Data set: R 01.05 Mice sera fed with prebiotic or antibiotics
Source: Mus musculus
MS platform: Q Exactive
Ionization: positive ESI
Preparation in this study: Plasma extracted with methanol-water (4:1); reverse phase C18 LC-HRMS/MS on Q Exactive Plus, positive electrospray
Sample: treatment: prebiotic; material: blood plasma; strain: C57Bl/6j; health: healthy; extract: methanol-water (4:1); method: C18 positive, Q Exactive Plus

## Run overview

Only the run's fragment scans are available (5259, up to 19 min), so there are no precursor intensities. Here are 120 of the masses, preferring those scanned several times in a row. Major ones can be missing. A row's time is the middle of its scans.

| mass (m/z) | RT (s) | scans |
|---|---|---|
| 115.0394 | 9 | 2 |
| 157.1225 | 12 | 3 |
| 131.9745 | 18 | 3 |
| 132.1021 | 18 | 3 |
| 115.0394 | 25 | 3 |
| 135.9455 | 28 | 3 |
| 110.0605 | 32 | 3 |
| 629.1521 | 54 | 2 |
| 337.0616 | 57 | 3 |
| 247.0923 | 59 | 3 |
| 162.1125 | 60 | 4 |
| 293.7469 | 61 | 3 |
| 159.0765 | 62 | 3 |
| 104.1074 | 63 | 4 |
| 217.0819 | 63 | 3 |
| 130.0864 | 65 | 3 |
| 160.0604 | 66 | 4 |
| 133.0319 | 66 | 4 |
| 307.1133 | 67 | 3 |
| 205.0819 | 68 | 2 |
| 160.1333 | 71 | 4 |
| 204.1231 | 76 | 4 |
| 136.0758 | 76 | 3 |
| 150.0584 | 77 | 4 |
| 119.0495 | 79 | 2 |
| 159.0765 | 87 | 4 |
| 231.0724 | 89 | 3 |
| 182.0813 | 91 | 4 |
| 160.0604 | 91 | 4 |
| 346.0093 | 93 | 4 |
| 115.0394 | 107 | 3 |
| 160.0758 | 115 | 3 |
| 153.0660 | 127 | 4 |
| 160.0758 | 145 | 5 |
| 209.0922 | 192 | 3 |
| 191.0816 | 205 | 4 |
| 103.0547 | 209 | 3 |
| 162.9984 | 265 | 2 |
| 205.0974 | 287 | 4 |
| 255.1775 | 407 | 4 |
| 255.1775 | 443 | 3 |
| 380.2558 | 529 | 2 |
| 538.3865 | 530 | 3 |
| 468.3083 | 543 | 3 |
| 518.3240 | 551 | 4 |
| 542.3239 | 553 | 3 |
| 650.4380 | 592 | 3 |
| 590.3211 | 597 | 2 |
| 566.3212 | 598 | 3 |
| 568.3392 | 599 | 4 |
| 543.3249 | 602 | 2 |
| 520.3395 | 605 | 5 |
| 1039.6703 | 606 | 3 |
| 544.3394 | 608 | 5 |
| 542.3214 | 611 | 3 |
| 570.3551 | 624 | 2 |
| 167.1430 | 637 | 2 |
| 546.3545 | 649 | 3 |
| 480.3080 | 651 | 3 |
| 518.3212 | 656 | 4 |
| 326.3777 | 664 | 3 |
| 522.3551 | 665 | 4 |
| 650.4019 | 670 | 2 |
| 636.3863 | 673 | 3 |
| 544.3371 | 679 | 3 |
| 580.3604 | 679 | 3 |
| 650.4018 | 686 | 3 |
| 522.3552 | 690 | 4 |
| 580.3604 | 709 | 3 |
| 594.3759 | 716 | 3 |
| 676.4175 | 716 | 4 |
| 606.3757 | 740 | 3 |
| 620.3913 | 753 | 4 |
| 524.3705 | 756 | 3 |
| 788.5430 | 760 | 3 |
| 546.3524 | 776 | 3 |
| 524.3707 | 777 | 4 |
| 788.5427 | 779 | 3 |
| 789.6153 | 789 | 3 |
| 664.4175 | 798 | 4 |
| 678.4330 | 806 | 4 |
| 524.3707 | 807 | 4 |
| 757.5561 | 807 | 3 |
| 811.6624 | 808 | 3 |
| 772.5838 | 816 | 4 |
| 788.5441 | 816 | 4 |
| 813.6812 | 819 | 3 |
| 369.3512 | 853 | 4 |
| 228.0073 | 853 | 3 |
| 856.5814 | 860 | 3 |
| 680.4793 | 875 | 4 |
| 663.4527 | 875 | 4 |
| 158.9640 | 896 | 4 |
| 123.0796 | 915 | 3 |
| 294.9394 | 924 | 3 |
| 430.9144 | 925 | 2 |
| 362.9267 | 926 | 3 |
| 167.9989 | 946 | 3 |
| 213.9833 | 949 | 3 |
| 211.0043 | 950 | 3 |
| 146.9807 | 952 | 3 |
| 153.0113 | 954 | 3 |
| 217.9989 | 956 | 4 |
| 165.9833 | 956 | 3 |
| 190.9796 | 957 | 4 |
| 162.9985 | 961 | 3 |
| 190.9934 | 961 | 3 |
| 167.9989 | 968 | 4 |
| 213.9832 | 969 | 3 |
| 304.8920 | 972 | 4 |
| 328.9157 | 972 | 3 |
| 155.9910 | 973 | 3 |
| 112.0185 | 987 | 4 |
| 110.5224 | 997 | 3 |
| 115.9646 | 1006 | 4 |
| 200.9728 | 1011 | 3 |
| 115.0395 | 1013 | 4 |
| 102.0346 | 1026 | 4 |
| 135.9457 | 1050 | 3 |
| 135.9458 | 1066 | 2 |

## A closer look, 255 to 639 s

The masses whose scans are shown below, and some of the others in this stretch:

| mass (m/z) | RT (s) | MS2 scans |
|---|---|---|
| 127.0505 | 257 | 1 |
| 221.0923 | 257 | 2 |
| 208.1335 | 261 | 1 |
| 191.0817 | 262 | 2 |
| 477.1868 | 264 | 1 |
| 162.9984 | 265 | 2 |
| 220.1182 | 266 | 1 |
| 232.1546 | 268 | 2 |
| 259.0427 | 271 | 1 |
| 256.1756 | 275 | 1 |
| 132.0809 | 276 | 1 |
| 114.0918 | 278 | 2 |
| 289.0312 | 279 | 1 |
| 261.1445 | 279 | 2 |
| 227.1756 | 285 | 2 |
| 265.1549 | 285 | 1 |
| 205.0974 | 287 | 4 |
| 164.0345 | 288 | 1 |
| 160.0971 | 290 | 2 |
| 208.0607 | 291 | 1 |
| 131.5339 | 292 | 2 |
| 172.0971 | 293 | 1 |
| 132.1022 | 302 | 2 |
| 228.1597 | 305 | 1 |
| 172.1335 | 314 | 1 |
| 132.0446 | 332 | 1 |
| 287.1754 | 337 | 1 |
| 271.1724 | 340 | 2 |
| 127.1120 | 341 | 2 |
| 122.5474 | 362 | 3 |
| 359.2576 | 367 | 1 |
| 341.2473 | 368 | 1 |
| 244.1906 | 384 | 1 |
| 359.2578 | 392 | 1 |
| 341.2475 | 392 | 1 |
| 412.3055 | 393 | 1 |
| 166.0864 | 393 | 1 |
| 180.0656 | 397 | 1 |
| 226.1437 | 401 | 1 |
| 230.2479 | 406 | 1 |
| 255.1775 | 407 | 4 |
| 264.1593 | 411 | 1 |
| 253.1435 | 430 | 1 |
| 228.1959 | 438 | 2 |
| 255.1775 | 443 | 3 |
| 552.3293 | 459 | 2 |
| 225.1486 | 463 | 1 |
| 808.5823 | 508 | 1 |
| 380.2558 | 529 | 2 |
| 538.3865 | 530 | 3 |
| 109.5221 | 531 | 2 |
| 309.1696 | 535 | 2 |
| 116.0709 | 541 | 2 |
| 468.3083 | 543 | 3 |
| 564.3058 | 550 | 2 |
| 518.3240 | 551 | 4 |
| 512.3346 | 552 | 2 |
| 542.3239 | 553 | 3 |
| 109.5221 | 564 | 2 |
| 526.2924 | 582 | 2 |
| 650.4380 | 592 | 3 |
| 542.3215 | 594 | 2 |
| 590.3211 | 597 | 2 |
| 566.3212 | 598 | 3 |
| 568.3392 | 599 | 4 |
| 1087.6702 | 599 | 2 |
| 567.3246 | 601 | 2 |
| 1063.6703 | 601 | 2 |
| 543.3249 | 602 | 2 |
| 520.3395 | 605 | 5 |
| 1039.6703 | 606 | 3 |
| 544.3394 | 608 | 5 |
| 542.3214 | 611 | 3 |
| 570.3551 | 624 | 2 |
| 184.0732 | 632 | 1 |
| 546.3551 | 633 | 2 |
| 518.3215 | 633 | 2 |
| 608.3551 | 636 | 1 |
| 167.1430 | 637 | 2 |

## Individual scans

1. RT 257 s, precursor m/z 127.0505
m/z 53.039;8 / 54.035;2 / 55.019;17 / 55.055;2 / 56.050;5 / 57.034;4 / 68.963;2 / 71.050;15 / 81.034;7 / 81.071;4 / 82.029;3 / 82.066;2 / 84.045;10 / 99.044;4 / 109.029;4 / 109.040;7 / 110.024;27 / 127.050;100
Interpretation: Tentatively Thymine, Cc1cnc(O)nc1O or a related isomer (C5H6N2O2, [M+H]+). Confidence 0.68. Likely class: Diazines.
Chance of each structure for C5H6N2O2 [M+H]+: Thymine, Cc1cnc(O)nc1O, p=44%; other, p=56%
Annotated peaks: 127.050 = precursor; 110.024 = C5H4NO2+; 109.040 = C5H5N2O+; 84.045 = C4H6NO+; 82.029 = C4H4NO+; 71.050 = C4H7O+; 57.034 = C3H5O+; 56.050 = C3H6N+; 55.055 = C4H7+; 55.019 = C3H3O+; 54.035 = C3H4N+; 53.039 = C4H5+

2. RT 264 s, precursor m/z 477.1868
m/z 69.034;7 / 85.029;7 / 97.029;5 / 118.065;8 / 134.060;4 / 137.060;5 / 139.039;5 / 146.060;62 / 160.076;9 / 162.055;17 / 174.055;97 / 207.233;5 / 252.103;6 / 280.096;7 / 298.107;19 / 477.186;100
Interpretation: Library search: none. Tentative formulas, best first: C23H29N2O9+, score 0.52. The first would be C23H28N2O9 as [M+H]+. Assuming C23H29N2O9+: fragment formulas: 252.103 C16H14NO2+, 174.055 C10H8NO2+, 162.055 C9H8NO2+, 160.076 C10H10NO+, 146.060 C9H8NO+, 139.039 C7H7O3+, 137.060 C8H9O2+, 118.065 C8H8N+, 97.029 C5H5O2+, 85.029 C4H5O2+, 69.034 C4H5O+.

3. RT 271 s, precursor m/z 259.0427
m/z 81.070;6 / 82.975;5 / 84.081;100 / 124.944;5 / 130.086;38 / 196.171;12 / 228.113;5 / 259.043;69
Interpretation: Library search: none. No confident formula.

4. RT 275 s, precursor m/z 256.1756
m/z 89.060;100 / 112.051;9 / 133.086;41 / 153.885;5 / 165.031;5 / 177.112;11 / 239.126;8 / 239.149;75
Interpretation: [M+NH4]+ of C10H22O6, probably pentaethylene glycol, OCCOCCOCCOCCOCCO. Confidence 0.90. Likely class: Organooxygen compounds.
Chance of each structure for C10H22O6 [M+NH4]+: pentaethylene glycol, OCCOCCOCCOCCOCCO, p=90%; other, p=10%
Annotated peaks: 239.149 = C10H23O6+; 177.112 = C8H17O4+ (piece *CCOCCOCCOCCO); 133.086 = C6H13O3+ (piece *CCOCCOCCO); 89.060 = C4H9O2+ (piece *CCOCCO)

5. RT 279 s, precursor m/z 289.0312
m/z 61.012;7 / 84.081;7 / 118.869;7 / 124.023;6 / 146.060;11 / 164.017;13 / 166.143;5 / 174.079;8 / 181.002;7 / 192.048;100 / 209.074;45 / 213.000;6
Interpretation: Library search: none. Tentative formulas, best first: C10H13N2O4S2+, score 0.67. The first would be C10H12N2O4S2 as [M+H]+. Assuming C10H13N2O4S2+: fragment formulas: 213.000 C4H9N2O4S2+, 209.074 C10H13N2OS+, 192.048 C10H10NOS+, 164.017 C8H6NOS+, 146.060 C9H8NO+, 84.081 C5H10N+, 61.012 C2H5S+.

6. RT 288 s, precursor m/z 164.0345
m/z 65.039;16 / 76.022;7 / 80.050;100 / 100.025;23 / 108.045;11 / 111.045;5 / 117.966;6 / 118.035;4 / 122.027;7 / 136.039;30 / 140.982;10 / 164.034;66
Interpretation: The ion is C8H6NO3+. This scan alone may not settle the call. Confidence 0.94.
Chance of each structure for C8H5NO3 [M+H]+: O=c1[nH]c2ccccc2oc1=O, p=12%; O=C1Oc2ccccc2C1=NO (in silico), p=3%; other, p=85%
Annotated peaks: 164.034 = precursor; 136.039 = C7H6NO2+; 108.045 = C6H6NO+; 80.050 = C5H6N+; 65.039 = C5H5+

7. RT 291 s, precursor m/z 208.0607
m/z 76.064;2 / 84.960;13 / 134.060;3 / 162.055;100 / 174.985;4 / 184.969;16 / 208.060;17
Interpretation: C10H10NO4+; most likely C10H9NO4 as [M+H]+. No structure assigned. Confidence 0.89.
Annotated peaks: 208.060 = precursor; 162.055 = C9H8NO2+

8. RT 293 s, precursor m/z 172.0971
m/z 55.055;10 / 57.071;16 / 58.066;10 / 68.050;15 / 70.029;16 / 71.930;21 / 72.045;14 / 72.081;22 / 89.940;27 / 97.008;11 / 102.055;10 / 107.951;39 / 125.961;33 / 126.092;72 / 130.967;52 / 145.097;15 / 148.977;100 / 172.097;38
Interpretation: The ion is C8H14NO3+. Much of the strong signal is not assigned to this ion.

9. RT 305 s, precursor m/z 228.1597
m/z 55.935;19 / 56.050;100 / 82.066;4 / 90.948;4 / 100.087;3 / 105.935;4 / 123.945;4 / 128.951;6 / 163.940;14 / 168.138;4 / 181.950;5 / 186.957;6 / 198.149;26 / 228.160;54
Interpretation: Ion formula probably C12H22NO3+. Another ion of the same compound would help confirm this. Confidence 0.79.
Annotated peaks: 228.160 = precursor; 198.149 = C11H20NO2+; 56.050 = C3H6N+

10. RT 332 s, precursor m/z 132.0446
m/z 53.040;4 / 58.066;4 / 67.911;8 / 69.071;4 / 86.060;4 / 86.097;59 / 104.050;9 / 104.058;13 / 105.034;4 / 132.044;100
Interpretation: C8H6NO+; most likely C8H5NO as [M+H]+. No structure assigned.

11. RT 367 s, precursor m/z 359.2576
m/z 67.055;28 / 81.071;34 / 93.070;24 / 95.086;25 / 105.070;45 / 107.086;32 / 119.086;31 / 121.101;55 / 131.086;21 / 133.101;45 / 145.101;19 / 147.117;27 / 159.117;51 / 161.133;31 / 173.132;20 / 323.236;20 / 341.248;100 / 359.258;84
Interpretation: The ion is C23H35O3+. Confidence 1.00. Likely class: Steroids and steroid derivatives.
Annotated peaks: 359.258 = precursor; 341.248 = C23H33O2+; 173.132 = C13H17+; 161.133 = C12H17+; 159.117 = C12H15+; 147.117 = C11H15+; 145.101 = C11H13+; 133.101 = C10H13+; 131.086 = C10H11+; 121.101 = C9H13+; 119.086 = C9H11+; 107.086 = C8H11+; 105.070 = C8H9+; 95.086 = C7H11+; 93.070 = C7H9+; 81.071 = C6H9+; 67.055 = C5H7+

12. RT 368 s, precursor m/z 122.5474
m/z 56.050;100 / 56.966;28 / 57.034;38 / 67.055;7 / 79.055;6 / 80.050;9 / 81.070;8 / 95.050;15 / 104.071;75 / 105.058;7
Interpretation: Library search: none. No confident formula.

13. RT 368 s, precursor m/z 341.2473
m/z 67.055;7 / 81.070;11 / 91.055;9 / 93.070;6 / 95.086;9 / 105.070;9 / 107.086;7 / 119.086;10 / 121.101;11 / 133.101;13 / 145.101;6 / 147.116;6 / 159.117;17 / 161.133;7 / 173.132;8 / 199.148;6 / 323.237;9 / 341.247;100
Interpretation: The ion is C23H33O2+. Confidence 1.00.
Annotated peaks: 341.247 = precursor; 323.237 = C23H31O+; 173.132 = C13H17+; 161.133 = C12H17+; 159.117 = C12H15+; 133.101 = C10H13+; 121.101 = C9H13+; 119.086 = C9H11+; 107.086 = C8H11+; 105.070 = C8H9+; 95.086 = C7H11+; 93.070 = C7H9+; 91.055 = C7H7+; 81.070 = C6H9+; 67.055 = C5H7+

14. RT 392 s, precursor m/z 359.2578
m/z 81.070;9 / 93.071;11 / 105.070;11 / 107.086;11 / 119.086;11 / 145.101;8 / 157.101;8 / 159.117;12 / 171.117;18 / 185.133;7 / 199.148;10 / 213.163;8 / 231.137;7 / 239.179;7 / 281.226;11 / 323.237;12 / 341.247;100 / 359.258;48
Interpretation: The ion is C23H35O3+. Confidence 1.00. Likely class: Steroids and steroid derivatives.
Annotated peaks: 359.258 = precursor; 341.247 = C23H33O2+; 323.237 = C23H31O+; 199.148 = C15H19+; 185.133 = C14H17+; 171.117 = C13H15+; 159.117 = C12H15+; 145.101 = C11H13+; 119.086 = C9H11+; 107.086 = C8H11+; 105.070 = C8H9+; 93.071 = C7H9+; 81.070 = C6H9+

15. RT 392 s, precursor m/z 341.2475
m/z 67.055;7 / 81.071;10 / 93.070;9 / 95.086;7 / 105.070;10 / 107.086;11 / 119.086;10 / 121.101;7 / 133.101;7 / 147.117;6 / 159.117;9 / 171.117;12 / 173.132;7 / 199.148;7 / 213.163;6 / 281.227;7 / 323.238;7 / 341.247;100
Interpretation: The ion is C23H33O2+. Confidence 1.00.
Annotated peaks: 341.247 = precursor; 323.238 = C23H31O+; 281.227 = C21H29+; 199.148 = C15H19+; 173.132 = C13H17+; 171.117 = C13H15+; 159.117 = C12H15+; 147.117 = C11H15+; 133.101 = C10H13+; 121.101 = C9H13+; 119.086 = C9H11+; 107.086 = C8H11+; 105.070 = C8H9+; 95.086 = C7H11+; 93.070 = C7H9+; 81.071 = C6H9+; 67.055 = C5H7+

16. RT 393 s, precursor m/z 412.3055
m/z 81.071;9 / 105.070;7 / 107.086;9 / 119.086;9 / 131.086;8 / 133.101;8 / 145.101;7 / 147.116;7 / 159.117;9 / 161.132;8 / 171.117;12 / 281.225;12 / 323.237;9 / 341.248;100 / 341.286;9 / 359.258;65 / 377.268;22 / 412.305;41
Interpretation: [M+NH4]+ of C23H38O5; best candidate, uncertain: Norcholic acid, CC(CC(=O)O)C1CCC2C3C(O)CC4CC(O)CCC4(C)C3CC(O)C12C. Confidence 0.51. Likely class: Steroids and steroid derivatives.
Chance of each structure for C23H38O5 [M+NH4]+: Norcholic acid, CC(CC(=O)O)C1CCC2C3C(O)CC4CC(O)CCC4(C)C3CC(O)C12C, p=51%; CC(CCC(=O)O)C1CCC2C1C(O)CC1C2C(O)CC2CC(O)CCC21C, p=8%; CC(CCC(=O)O)C1CCC2C3C(O)CC4CC(O)CCC4C3CC(O)C12C, p=5%; Noravicholic acid, CC(CC(=O)O)C1C(O)CC2C3C(O)CC4CC(O)CCC4(C)C3CCC21C, p=4%; CC(CCC(=O)O)C1C(O)CC2C1CCC1C2C(O)CC2CC(O)CCC21C, p=4%; other, p=28%
Annotated peaks: 412.305 = precursor; 377.268 = C23H37O4+; 359.258 = C23H35O3+; 341.248 = C23H33O2+; 323.237 = C23H31O+; 171.117 = C13H15+; 161.132 = C12H17+; 159.117 = C12H15+; 133.101 = C10H13+; 131.086 = C10H11+; 119.086 = C9H11+; 107.086 = C8H11+; 105.070 = C8H9+; 81.071 = C6H9+

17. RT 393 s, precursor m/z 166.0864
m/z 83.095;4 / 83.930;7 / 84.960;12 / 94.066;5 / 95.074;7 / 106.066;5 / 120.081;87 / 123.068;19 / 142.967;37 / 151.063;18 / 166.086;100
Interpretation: C9H12NO2+; most likely C9H11NO2 as [M+H]+. No structure assigned. Confidence 0.95.
Annotated peaks: 166.086 = precursor; 151.063 = C8H9NO2+•; 123.068 = C7H9NO+•; 120.081 = C8H10N+; 106.066 = C7H8N+; 94.066 = C6H8N+

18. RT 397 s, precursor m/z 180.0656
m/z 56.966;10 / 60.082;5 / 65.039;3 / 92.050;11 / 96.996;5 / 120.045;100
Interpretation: C9H10NO3+; most likely C9H9NO3 as [M+H]+. No structure assigned. Confidence 0.99.
Chance of each structure for C9H9NO3 [M+H]+: Methyl N-formylanthranilate, COC(=O)c1ccccc1NC=O, p=41%; N-Acetylanthranilic acid, CC(=O)Nc1ccccc1C(=O)O, p=13%; 2-methoxy-4H-1,4-benzoxazin-3-one, COC1Oc2ccccc2NC1=O, p=4%; other, p=42%
Annotated peaks: 120.045 = C7H6NO+; 92.050 = C6H6N+

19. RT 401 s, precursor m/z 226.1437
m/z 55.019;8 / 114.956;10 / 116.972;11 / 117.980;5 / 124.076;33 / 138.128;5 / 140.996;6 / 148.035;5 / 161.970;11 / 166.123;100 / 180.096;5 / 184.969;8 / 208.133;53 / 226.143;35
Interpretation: C12H20NO3+; most likely C12H19NO3 as [M+H]+. No structure assigned. Confidence 0.78.
Annotated peaks: 226.143 = precursor; 208.133 = C12H18NO2+; 166.123 = C10H16NO+; 138.128 = C9H16N+; 124.076 = C7H10NO+; 55.019 = C3H3O+

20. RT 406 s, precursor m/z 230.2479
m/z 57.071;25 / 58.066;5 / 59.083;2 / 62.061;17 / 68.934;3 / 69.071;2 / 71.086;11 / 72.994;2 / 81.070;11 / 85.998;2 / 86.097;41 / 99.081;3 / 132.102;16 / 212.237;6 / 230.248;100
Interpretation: C14H32NO+; most likely C14H31NO as [M+H]+. No structure assigned. Confidence 0.87.
Annotated peaks: 230.248 = precursor; 212.237 = C14H30N+; 99.081 = C6H11O+; 86.097 = C5H12N+; 81.070 = C6H9+; 71.086 = C5H11+; 69.071 = C5H9+; 62.061 = C2H8NO+; 58.066 = C3H8N+; 57.071 = C4H9+

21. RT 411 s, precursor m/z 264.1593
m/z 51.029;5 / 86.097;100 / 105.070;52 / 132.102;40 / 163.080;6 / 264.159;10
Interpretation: C15H22NO3+; most likely C15H21NO3 as [M+H]+. No structure assigned. Confidence 0.99. Likely class: Carboxylic acids and derivatives.
Annotated peaks: 264.159 = precursor; 132.102 = C6H14NO2+; 105.070 = C8H9+; 86.097 = C5H12N+

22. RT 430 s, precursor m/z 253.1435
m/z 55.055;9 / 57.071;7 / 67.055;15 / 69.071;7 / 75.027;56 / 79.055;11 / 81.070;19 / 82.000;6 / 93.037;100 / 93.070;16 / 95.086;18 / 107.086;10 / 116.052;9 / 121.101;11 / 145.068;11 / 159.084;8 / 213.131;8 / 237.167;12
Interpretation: Ion formula probably C14H21O4+. The call may need more than this one scan. Much of the strong signal is not assigned to this ion.

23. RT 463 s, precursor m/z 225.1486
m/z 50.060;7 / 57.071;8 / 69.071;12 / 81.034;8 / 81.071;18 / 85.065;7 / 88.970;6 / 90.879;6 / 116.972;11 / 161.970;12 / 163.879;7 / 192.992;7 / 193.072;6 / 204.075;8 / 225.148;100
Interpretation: Ion formula probably C13H21O3+.

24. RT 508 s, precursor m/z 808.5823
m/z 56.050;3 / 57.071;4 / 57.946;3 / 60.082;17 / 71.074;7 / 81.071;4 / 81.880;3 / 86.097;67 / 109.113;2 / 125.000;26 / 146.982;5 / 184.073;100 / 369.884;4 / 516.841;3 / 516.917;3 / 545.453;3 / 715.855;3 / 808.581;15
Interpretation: Ion formula probably C44H84NNaO8P+. Confidence 0.52.
Annotated peaks: 808.581 = precursor; 146.982 = C2H5NaO4P+; 86.097 = C5H12N+; 81.071 = C6H9+; 60.082 = C3H10N+; 57.071 = C4H9+

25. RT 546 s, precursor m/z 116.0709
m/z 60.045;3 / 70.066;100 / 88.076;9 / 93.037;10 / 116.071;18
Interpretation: [M+H]+ of C5H9NO2; best candidate, uncertain: Proline, O=C(O)C1CCCN1. Confidence 0.64.
Chance of each structure for C5H9NO2 [M+H]+: Proline, O=C(O)C1CCCN1, p=64%; other, p=36%
Annotated peaks: 116.071 = precursor; 88.076 = C4H10NO+; 70.066 = C4H8N+

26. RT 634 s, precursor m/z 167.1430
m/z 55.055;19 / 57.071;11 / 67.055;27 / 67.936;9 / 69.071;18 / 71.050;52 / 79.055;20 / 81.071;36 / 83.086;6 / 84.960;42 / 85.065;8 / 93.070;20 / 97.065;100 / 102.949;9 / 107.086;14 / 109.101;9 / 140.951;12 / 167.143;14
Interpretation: C11H19O+; most likely C11H18O as [M+H]+. No structure assigned. Confidence 0.75.
Chance of each structure for C11H18O [M+H]+: undeca-3,5-dien-2-one, CCCCCC=CC=CC(C)=O, p=13%; undeca-1,3,5-trien-1-ol, CCCCCC=CC=CC=CO, p=7%; other, p=80%
Annotated peaks: 167.143 = precursor; 109.101 = C8H13+; 107.086 = C8H11+; 97.065 = C6H9O+; 93.070 = C7H9+; 85.065 = C5H9O+; 83.086 = C6H11+; 81.071 = C6H9+; 79.055 = C6H7+; 71.050 = C4H7O+; 69.071 = C5H9+; 67.055 = C5H7+; 57.071 = C4H9+; 55.055 = C4H7+

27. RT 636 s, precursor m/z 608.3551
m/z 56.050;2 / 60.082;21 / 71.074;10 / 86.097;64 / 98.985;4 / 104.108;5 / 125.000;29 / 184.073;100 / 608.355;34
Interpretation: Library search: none. Tentative formulas, best first: C29H55NO10P+, score 0.58; C34H51NNaO7+, score 0.11. The first would be C29H54NO10P as [M+H]+. Assuming C29H55NO10P+: peaks explained: 184.073 C5H15NO4P+, 125.000 C2H6O4P+, 104.108 C5H14NO+, 98.985 H4O4P+, 86.097 C5H12N+, 60.082 C3H10N+.

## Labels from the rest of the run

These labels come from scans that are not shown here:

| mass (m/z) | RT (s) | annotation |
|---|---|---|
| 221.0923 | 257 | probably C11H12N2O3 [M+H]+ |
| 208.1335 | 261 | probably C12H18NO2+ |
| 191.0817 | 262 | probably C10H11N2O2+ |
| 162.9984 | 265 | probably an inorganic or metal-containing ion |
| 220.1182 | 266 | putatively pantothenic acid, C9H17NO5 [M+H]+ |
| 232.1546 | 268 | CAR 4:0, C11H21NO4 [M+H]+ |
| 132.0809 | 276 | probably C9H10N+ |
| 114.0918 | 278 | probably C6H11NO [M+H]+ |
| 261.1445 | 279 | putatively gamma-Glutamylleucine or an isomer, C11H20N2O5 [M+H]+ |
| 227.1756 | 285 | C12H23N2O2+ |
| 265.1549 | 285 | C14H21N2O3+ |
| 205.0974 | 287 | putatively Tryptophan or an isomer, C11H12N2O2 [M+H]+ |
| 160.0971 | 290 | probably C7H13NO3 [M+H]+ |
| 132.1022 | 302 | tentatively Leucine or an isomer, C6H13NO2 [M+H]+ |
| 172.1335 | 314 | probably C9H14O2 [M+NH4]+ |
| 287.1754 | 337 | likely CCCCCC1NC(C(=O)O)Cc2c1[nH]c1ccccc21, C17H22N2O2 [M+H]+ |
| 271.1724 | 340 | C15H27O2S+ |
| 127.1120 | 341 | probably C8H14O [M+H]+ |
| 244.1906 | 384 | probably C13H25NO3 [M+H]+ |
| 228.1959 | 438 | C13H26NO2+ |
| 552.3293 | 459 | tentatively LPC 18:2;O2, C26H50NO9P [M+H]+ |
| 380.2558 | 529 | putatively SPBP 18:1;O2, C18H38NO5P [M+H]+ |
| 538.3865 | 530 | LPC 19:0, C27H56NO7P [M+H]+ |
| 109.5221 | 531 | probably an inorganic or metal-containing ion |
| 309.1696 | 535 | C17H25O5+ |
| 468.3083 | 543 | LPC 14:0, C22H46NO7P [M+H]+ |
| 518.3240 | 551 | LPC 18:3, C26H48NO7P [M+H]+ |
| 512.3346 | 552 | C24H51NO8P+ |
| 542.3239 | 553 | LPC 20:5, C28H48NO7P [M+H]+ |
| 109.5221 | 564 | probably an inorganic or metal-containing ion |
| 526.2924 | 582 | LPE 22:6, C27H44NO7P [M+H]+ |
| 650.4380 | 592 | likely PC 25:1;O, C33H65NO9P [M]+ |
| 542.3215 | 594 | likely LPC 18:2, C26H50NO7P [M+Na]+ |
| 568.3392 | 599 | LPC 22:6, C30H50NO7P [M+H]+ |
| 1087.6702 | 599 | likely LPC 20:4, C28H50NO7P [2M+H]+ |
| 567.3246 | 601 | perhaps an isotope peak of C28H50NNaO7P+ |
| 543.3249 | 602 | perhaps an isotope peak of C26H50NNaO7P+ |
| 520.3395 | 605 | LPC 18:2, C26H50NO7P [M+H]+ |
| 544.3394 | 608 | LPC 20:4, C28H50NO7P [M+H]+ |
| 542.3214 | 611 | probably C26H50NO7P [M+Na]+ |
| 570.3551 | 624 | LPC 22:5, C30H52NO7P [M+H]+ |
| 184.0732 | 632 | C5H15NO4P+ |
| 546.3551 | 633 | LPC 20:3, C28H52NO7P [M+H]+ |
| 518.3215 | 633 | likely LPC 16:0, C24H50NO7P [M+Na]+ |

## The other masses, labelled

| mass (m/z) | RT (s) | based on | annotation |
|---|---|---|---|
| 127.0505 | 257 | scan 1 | tentatively Thymine or an isomer, C5H6N2O2 [M+H]+ |
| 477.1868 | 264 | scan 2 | unknown |
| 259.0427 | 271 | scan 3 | unknown |
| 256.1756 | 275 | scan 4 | likely pentaethylene glycol, C10H22O6 [M+NH4]+, usually a lab contaminant |
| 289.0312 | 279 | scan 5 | unknown |
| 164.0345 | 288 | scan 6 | probably C8H6NO3+ |
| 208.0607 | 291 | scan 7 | probably C10H9NO4 [M+H]+ |
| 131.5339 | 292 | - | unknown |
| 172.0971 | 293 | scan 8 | probably C8H14NO3+ (the spectrum may be mixed) |
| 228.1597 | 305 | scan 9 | tentatively C12H22NO3+ |
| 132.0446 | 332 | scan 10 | probably C8H5NO [M+H]+ |
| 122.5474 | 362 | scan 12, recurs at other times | unknown (perhaps background, or a peak's tail) |
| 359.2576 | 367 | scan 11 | C23H35O3+ |
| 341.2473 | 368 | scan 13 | C23H33O2+ |
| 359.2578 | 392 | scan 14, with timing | probably [M+H-2H2O]+ of the molecule that gives 412.3055 (tentatively Norcholic acid) |
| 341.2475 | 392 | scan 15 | C23H33O2+ |
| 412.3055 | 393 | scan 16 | tentatively Norcholic acid, C23H38O5 [M+NH4]+ |
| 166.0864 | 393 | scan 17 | probably C9H11NO2 [M+H]+ |
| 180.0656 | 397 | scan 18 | probably C9H9NO3 [M+H]+ |
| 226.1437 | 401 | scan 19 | probably C12H19NO3 [M+H]+ |
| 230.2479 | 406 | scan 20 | probably C14H31NO [M+H]+ |
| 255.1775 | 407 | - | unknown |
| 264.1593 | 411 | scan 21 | probably C15H21NO3 [M+H]+ |
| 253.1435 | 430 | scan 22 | tentatively C14H21O4+ (the spectrum may be mixed) |
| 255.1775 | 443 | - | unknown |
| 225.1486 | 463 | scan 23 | tentatively C13H21O3+ |
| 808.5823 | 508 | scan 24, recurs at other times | tentatively C44H84NNaO8P+ (perhaps background, or a peak's tail) |
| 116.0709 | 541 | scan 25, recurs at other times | tentatively Proline, C5H9NO2 [M+H]+ (perhaps background, or a peak's tail) |
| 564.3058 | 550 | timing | probably [M+Na]+ of the molecule that gives 542.3239 (LPC 20:5) |
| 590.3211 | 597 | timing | probably [M+Na]+ of the molecule that gives 568.3392 (LPC 22:6) |
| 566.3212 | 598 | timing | probably [M+Na]+ of the molecule that gives 1087.6702 (likely LPC 20:4) |
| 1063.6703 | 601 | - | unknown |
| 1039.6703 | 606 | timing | probably [2M+H]+ of the molecule that gives 520.3395 (LPC 18:2) |
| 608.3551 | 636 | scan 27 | unknown |
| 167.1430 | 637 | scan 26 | probably C11H18O [M+H]+ |

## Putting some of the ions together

- At 393 s, 2 masses probably come from one molecule, tentatively Norcholic acid (C23H38O5): 412.3055 [M+NH4]+ and 359.2578 [M+H-2H2O]+.
- At 553 s, 2 masses probably come from one molecule, LPC 20:5 (C28H48NO7P): 542.3239 [M+H]+ and 564.3058 [M+Na]+.
- At 599 s, 2 masses probably come from one molecule, LPC 22:6 (C30H50NO7P): 568.3392 [M+H]+ and 590.3211 [M+Na]+.
- At 599 s, 2 masses probably come from one molecule, likely LPC 20:4 (C28H50NO7P): 1087.6702 [2M+H]+ and 566.3212 [M+Na]+.
- At 605 s, 2 masses probably come from one molecule, LPC 18:2 (C26H50NO7P): 520.3395 [M+H]+ and 1039.6703 [2M+H]+.